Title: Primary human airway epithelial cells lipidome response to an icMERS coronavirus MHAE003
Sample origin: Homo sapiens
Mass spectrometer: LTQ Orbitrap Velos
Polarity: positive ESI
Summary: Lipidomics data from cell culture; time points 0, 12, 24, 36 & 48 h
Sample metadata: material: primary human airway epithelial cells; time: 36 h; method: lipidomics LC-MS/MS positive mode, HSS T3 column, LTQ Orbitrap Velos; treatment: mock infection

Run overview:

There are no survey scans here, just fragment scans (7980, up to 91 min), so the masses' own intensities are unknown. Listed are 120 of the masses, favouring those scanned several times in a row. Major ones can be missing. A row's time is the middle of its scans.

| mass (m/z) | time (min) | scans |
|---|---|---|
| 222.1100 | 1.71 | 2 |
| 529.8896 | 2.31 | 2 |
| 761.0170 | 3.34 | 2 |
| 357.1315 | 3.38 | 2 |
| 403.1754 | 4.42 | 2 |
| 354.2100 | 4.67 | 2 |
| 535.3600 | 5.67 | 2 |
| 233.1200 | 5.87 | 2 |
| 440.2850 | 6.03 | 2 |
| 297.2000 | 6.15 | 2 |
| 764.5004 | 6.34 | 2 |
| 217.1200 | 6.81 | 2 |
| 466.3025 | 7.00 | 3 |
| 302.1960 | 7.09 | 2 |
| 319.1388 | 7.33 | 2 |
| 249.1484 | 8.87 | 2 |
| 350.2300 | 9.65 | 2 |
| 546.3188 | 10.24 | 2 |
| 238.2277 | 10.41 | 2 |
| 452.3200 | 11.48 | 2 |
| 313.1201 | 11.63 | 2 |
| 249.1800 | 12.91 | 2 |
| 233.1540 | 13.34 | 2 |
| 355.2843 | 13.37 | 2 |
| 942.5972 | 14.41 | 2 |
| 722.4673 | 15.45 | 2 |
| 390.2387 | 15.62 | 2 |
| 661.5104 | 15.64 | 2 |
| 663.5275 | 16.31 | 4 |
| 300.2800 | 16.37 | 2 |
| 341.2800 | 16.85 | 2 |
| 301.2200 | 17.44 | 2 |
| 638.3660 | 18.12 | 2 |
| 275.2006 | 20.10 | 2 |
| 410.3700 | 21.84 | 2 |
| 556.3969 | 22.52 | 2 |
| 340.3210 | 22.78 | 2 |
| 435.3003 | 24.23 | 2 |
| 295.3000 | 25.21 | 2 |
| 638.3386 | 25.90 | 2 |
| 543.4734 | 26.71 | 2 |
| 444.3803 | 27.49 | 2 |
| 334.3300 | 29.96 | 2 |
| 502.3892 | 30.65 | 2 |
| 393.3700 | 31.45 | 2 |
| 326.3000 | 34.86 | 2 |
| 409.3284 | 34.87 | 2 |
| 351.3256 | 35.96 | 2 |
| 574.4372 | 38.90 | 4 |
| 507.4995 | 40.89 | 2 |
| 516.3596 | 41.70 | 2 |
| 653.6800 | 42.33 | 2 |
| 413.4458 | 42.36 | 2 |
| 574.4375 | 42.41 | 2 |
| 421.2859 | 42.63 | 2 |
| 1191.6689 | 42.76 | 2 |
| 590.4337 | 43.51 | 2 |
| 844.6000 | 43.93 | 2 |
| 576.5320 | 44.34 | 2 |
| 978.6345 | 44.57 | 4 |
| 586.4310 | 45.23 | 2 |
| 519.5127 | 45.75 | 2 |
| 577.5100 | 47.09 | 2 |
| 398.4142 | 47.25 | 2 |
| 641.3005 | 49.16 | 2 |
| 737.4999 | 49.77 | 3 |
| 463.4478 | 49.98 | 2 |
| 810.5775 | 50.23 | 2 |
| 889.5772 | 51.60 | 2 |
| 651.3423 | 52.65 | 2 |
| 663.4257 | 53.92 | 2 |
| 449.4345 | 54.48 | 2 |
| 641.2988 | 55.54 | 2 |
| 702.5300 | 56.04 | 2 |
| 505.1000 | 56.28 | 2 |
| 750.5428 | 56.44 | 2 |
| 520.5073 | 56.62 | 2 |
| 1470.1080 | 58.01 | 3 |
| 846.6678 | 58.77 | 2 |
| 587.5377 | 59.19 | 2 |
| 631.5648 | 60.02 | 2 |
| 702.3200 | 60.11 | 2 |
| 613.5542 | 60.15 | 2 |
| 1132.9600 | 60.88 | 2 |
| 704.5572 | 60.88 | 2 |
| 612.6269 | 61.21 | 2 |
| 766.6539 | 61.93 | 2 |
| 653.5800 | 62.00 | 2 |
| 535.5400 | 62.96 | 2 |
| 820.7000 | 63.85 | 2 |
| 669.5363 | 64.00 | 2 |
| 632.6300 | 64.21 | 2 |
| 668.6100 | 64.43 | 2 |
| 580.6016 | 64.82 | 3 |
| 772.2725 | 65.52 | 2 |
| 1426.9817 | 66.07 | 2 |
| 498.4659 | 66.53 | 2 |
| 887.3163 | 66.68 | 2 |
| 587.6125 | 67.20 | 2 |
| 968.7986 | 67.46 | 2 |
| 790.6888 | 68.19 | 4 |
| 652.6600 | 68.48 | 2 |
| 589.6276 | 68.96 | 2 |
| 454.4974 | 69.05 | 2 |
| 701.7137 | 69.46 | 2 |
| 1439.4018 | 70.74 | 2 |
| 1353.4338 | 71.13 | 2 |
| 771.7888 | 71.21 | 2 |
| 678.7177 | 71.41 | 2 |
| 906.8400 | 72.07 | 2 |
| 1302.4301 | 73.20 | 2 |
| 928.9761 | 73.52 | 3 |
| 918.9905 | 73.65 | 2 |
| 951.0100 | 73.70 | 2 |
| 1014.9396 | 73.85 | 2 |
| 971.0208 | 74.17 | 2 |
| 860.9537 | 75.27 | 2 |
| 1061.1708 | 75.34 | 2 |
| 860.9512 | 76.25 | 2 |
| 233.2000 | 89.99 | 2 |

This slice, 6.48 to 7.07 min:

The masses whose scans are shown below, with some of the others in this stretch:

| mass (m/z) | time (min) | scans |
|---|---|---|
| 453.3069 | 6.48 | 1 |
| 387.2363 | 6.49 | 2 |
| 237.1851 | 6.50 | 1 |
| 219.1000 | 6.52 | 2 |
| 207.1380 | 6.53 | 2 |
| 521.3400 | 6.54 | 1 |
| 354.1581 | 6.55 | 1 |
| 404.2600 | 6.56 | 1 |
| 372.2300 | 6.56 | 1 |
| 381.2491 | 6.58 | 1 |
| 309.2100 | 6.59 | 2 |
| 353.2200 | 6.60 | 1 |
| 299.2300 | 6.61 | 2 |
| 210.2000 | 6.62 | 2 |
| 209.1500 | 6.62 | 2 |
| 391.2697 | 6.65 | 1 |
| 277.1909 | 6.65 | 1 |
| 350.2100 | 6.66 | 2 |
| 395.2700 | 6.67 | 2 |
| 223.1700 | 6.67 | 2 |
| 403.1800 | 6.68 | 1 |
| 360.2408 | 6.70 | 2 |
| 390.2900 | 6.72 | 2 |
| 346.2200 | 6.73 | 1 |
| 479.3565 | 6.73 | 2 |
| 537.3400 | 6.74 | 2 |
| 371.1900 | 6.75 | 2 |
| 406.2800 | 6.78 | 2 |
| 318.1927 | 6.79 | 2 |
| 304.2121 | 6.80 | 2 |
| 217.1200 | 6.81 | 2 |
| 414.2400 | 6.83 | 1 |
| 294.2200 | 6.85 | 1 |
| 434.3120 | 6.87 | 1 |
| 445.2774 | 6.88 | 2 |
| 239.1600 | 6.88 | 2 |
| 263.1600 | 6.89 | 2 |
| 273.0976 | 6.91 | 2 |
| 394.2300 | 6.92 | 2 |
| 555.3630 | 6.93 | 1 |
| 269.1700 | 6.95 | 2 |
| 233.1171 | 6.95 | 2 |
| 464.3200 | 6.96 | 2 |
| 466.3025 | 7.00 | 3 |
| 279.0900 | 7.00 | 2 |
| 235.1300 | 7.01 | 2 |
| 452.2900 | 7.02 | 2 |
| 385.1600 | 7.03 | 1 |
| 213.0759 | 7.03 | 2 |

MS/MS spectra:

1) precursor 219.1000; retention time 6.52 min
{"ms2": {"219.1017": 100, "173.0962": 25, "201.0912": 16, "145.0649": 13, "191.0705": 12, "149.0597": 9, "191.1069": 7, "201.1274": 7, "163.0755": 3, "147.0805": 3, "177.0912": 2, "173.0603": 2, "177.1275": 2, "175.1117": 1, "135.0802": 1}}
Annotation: Composition C13H15O3+; not identified further.
Fragment ions:
  135.0802: C9H11O+ loss of C4H4O2
  145.0649: C10H9O+ loss of C3H6O2
  147.0805: C10H11O+ loss of C3H4O2
  149.0597: C9H9O2+ loss of C4H6O
  163.0755: C10H11O2+ loss of C3H4O
  173.0603: C11H9O2+ loss of C2H6O
  173.0962: C12H13O+ loss of CH2O2
  175.1117: C12H15O+ loss of CO2
  177.0912: C11H13O2+ loss of C2H2O
  191.0705: C11H11O3+ loss of C2H4
  191.1069: C12H15O2+ loss of CO
  201.0912: C13H13O2+ loss of H2O
  219.1017: C13H15O3+ (precursor)

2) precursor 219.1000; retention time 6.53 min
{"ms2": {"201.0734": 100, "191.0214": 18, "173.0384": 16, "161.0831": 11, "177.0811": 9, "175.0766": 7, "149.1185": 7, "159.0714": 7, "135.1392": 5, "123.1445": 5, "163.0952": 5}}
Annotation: Composition C13H15O3+; not identified further. A better scan would help confirm this. Much of the strong signal is not assigned to this ion.

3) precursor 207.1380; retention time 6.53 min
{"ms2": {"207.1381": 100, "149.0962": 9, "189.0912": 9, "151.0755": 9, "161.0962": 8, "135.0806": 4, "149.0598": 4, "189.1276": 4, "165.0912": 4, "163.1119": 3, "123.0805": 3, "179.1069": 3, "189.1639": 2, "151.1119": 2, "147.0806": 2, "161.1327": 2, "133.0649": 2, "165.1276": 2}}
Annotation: C13H19O2+; most likely C13H18O2 as [M+H]+. No structure assigned.
Fragment ions:
  123.0805: C8H11O+ loss of C5H8O
  133.0649: C9H9O+ loss of C4H10O
  135.0806: C9H11O+ loss of C4H8O
  147.0806: C10H11O+ loss of C3H8O
  149.0598: C9H9O2+ loss of C4H10
  149.0962: C10H13O+ loss of C3H6O
  151.0755: C9H11O2+ loss of C4H8
  151.1119: C10H15O+ loss of C3H4O
  161.0962: C11H13O+ loss of C2H6O
  161.1327: C12H17+ loss of CH2O2
  163.1119: C11H15O+ loss of C2H4O
  165.0912: C10H13O2+ loss of C3H6
  165.1276: C11H17O+ loss of C2H2O
  179.1069: C11H15O2+ loss of C2H4
  189.1276: C13H17O+ loss of H2O
  207.1381: C13H19O2+ (precursor)

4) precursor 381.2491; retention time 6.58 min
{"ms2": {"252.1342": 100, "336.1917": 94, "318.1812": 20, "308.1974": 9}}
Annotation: Mass differences fit C2H7N to 336.1917. Formula candidates: C19H33N4O4+, score 0.50. If right, neutral C19H32N4O4, [M+H]+. Assuming C19H33N4O4+: assigned product ions: 336.1917 C17H26N3O4+, 318.1812 C17H24N3O3+, 308.1974 C16H26N3O3+, 252.1342 C12H18N3O3+. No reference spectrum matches.

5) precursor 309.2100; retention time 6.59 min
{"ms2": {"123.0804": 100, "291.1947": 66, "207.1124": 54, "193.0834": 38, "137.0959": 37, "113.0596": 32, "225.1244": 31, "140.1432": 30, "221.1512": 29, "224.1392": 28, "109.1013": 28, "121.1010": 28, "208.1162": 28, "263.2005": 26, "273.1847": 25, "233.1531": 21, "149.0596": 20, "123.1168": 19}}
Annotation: By mass alone: 140.1432 C9H18N+, 123.1168 C9H15+, 121.1010 C9H13+, 109.1013 C8H13+. No formula scored well. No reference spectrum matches.

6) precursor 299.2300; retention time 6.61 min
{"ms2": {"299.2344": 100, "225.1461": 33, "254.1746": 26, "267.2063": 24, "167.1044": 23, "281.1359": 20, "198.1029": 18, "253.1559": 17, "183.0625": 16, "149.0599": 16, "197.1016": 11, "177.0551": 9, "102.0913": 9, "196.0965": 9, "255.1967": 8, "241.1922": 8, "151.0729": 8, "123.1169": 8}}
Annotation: No formula scored well. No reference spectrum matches.

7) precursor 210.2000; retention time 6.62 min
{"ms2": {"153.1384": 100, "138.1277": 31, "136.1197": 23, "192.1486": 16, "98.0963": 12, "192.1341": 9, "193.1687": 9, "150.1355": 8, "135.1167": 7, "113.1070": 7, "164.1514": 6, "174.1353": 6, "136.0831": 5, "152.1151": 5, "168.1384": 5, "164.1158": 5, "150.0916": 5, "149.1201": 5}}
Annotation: No formula scored well. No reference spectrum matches.

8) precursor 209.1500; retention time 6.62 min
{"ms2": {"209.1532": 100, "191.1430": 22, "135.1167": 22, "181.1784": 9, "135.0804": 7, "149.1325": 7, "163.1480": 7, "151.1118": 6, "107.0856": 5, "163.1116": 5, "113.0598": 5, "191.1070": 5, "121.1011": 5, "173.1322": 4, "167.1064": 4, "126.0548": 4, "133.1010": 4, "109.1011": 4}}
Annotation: No formula scored well. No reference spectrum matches.

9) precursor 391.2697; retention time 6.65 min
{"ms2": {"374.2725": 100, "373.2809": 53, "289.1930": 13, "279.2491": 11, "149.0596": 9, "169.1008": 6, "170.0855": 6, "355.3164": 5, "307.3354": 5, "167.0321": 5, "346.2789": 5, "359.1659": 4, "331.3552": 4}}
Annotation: Composition C21H35N4O3+; not identified further. A better scan would help confirm this. Much of the strong signal is not assigned to this ion.

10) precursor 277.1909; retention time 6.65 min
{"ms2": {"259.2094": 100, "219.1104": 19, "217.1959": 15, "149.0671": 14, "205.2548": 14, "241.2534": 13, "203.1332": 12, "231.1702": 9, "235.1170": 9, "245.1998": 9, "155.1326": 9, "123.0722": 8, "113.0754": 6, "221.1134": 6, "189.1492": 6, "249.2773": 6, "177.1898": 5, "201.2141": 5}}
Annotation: Tentative composition C16H25N2O2+. A better scan would help confirm this. Much of the strong signal is not assigned to this ion.

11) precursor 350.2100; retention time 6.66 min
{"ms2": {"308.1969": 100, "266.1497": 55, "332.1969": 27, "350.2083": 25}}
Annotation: C18H28N3O4+; most likely C18H27N3O4 as [M+H]+. No structure assigned.
Fragment ions:
  266.1497: C13H20N3O3+ loss of C5H8O
  308.1969: C16H26N3O3+ loss of C2H2O
  332.1969: C18H26N3O3+ loss of H2O
  350.2083: C18H28N3O4+ (precursor)

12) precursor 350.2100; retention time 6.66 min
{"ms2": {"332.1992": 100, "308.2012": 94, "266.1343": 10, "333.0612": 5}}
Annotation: Tentative composition C23H28NO2+.
Fragment ions:
  308.2012: C21H26NO+ loss of C2H2O
  332.1992: C23H26NO+ loss of H2O

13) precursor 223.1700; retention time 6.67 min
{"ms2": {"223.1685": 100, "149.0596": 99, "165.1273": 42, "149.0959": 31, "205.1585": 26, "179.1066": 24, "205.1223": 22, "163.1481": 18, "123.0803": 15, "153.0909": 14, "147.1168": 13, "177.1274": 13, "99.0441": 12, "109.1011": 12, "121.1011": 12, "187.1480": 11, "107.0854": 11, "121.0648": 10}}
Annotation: C14H23O2+; most likely C14H22O2 as [M+H]+. No structure assigned.
Fragment ions:
  99.0441: C5H7O2+ loss of C9H16
  107.0854: C8H11+ loss of C6H12O2
  109.1011: C8H13+ loss of C6H10O2
  121.0648: C8H9O+ loss of C6H14O
  121.1011: C9H13+ loss of C5H10O2
  123.0803: C8H11O+ loss of C6H12O
  147.1168: C11H15+ loss of C3H8O2
  149.0959: C10H13O+ loss of C4H10O
  153.0909: C9H13O2+ loss of C5H10
  163.1481: C12H19+ loss of C2H4O2
  165.1273: C11H17O+ loss of C3H6O
  177.1274: C12H17O+ loss of C2H6O
  179.1066: C11H15O2+ loss of C3H8
  187.1480: C14H19+ loss of 2 H2O
  205.1585: C14H21O+ loss of H2O
  223.1685: C14H23O2+ (precursor)

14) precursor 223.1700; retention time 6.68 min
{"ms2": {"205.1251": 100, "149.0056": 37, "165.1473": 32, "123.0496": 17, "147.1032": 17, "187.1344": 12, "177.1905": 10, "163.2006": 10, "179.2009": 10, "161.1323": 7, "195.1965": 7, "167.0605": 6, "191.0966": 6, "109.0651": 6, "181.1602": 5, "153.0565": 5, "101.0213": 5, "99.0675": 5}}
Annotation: Composition C14H23O2+; not identified further. A better scan would help confirm this. Much of the strong signal is not assigned to this ion.

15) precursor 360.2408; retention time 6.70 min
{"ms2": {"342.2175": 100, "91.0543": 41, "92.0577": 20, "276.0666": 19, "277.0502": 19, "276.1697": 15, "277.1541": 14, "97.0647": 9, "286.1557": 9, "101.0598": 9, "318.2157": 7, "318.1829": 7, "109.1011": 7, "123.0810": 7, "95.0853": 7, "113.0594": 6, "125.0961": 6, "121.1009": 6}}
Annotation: By mass alone: 123.0810 C8H11O+, 121.1009 C9H13+, 109.1011 C8H13+, 95.0853 C7H11+, 91.0543 C7H7+. No formula scored well. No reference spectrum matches.

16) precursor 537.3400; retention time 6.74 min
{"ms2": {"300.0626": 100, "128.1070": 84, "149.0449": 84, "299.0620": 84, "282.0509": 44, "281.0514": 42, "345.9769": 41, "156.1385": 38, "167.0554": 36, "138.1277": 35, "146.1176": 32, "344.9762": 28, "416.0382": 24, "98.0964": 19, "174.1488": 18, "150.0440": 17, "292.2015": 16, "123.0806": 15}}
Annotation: By mass alone: 156.1385 C9H18NO+, 138.1277 C9H16N+, 123.0806 C8H11O+, 98.0964 C6H12N+. No formula scored well. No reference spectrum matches.

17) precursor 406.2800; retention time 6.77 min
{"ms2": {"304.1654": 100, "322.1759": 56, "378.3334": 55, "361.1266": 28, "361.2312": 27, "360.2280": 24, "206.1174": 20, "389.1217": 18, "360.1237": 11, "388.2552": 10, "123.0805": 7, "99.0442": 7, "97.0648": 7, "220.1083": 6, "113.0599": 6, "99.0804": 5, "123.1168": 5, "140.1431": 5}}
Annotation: By mass alone: 123.1168 C9H15+, 113.0599 C6H9O2+. No formula scored well. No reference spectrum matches.

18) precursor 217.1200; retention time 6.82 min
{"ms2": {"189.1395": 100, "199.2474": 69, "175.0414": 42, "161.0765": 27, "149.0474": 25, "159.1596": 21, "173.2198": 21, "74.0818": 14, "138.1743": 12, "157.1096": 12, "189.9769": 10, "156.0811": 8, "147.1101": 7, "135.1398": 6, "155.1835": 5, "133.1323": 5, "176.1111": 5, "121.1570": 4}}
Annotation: By mass alone: 156.0811 C11H10N+. No formula scored well. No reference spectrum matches.

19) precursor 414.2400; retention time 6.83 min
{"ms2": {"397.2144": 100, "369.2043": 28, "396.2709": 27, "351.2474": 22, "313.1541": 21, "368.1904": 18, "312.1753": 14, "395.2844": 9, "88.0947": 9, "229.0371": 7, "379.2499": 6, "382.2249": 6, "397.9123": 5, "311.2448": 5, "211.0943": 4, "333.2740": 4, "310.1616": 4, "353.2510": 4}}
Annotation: Mass differences fit NH3 to 397.2144. Formula candidates: C20H36N3O4S+, score 0.40. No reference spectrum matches.

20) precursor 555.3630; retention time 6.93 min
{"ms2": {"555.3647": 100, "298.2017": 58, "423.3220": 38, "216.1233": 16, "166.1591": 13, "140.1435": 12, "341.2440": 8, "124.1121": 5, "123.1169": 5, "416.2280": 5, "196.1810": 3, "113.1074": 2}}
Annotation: Mass differences fit C5H8O4 to 423.3220. By mass alone: 166.1591 C11H20N+, 140.1435 C9H18N+, 124.1121 C8H14N+, 123.1169 C9H15+. Formula candidates: C29H51N2O8+, score 0.30. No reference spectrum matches.

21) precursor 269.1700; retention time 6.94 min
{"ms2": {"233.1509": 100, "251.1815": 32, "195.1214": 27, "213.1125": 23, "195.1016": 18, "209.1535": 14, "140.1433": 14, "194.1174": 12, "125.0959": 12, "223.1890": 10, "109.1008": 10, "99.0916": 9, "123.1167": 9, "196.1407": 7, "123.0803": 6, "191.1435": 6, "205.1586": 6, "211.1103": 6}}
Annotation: By mass alone: 140.1433 C9H18N+, 123.1167 C9H15+, 99.0916 C5H11N2+. No formula scored well. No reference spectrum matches.

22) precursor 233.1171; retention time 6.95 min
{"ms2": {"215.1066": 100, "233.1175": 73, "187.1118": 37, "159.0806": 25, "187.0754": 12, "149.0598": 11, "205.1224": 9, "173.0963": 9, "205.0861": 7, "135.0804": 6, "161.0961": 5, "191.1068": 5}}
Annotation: C14H17O3+; most likely C14H16O3 as [M+H]+. No structure assigned.
Chance of each structure for C14H16O3 [M+H]+:
  3-cyclopropyl-3-(4-ethoxyphenyl)prop-2-enoic acid, CCOc1ccc(C(=CC(=O)O)C2CC2)cc1 0.07
  3-(4-ethoxyphenyl)-1-(2-methyloxiran-2-yl)prop-2-en-1-one, CCOc1ccc(C=CC(=O)C2(C)CO2)cc1 0.04
  not listed 0.89
Fragment ions:
  135.0804: C9H11O+ loss of C5H6O2
  149.0598: C9H9O2+ loss of C5H8O
  159.0806: C11H11O+ loss of C3H6O2
  161.0961: C11H13O+ loss of C3H4O2
  173.0963: C12H13O+ loss of C2H4O2
  187.0754: C12H11O2+ loss of C2H6O
  187.1118: C13H15O+ loss of CH2O2
  191.1068: C12H15O2+ loss of C2H2O
  205.0861: C12H13O3+ loss of C2H4
  205.1224: C13H17O2+ loss of CO
  215.1066: C14H15O2+ loss of H2O
  233.1175: C14H17O3+ (precursor)

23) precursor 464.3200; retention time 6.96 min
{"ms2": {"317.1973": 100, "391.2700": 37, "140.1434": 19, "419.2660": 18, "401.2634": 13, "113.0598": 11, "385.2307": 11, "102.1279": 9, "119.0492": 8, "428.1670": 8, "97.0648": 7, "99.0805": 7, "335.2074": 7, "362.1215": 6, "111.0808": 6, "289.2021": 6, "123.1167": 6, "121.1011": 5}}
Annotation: By mass alone: 140.1434 C9H18N+, 123.1167 C9H15+, 121.1011 C9H13+, 111.0808 C7H11O+, 102.1279 C6H16N+. Formula candidates: C23H46NO8+, score 0.41. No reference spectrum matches.

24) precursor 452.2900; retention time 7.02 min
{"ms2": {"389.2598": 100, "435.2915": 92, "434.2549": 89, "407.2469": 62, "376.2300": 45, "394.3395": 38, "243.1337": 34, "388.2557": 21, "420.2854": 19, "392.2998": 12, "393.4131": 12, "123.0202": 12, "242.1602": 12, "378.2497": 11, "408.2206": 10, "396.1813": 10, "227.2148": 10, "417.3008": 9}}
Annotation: Tentative composition C27H38N3O3+.

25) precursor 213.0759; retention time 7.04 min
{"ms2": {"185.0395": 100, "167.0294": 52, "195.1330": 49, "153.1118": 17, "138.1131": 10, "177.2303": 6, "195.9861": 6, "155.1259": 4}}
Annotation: Tentative composition C10H13O5+. A better scan would help confirm this. Much of the strong signal is not assigned to this ion.

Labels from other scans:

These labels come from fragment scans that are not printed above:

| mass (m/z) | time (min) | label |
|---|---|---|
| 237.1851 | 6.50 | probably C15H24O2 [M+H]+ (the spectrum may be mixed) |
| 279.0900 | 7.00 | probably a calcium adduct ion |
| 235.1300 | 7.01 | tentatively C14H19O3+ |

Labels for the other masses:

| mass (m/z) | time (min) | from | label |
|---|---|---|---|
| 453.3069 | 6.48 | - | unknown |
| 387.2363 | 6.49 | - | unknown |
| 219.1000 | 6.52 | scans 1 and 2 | C13H15O3+ |
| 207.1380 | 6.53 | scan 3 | probably C13H18O2 [M+H]+ |
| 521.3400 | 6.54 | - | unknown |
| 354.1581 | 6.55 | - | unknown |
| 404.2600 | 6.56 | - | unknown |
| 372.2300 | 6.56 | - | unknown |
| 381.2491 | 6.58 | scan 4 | unknown |
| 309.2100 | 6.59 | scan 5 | unknown |
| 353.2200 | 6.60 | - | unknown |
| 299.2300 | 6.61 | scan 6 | unknown |
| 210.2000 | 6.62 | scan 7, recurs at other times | unknown (perhaps background, or a peak's tail) |
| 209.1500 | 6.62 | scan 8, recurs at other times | unknown (perhaps background, or a peak's tail) |
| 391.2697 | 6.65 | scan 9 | probably C21H35N4O3+ (the spectrum may be mixed) |
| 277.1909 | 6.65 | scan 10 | tentatively C16H25N2O2+ (the spectrum may be mixed) |
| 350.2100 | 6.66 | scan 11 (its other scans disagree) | probably C18H27N3O4 [M+H]+ |
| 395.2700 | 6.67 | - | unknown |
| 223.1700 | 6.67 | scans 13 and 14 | probably C14H22O2 [M+H]+ |
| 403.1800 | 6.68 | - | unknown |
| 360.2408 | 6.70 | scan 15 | unknown |
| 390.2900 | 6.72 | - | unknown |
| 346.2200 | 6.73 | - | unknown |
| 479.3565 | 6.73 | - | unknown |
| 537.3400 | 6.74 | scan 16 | unknown |
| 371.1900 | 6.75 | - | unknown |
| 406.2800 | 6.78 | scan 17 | unknown |
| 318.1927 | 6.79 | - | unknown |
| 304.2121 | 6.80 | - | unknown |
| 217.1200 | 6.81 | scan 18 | unknown |
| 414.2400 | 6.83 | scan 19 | unknown |
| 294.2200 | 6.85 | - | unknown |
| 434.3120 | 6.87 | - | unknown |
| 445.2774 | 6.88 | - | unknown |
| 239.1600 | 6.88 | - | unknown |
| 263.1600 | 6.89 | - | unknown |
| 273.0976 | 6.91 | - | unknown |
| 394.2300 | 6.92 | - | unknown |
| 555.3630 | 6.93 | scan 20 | unknown |
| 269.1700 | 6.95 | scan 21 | unknown |
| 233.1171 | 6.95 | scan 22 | probably C14H16O3 [M+H]+ |
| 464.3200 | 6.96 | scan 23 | unknown |
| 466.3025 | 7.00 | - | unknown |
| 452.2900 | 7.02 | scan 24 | tentatively C27H38N3O3+ |
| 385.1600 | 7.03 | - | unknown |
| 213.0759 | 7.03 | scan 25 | tentatively C10H13O5+ (the spectrum may be mixed) |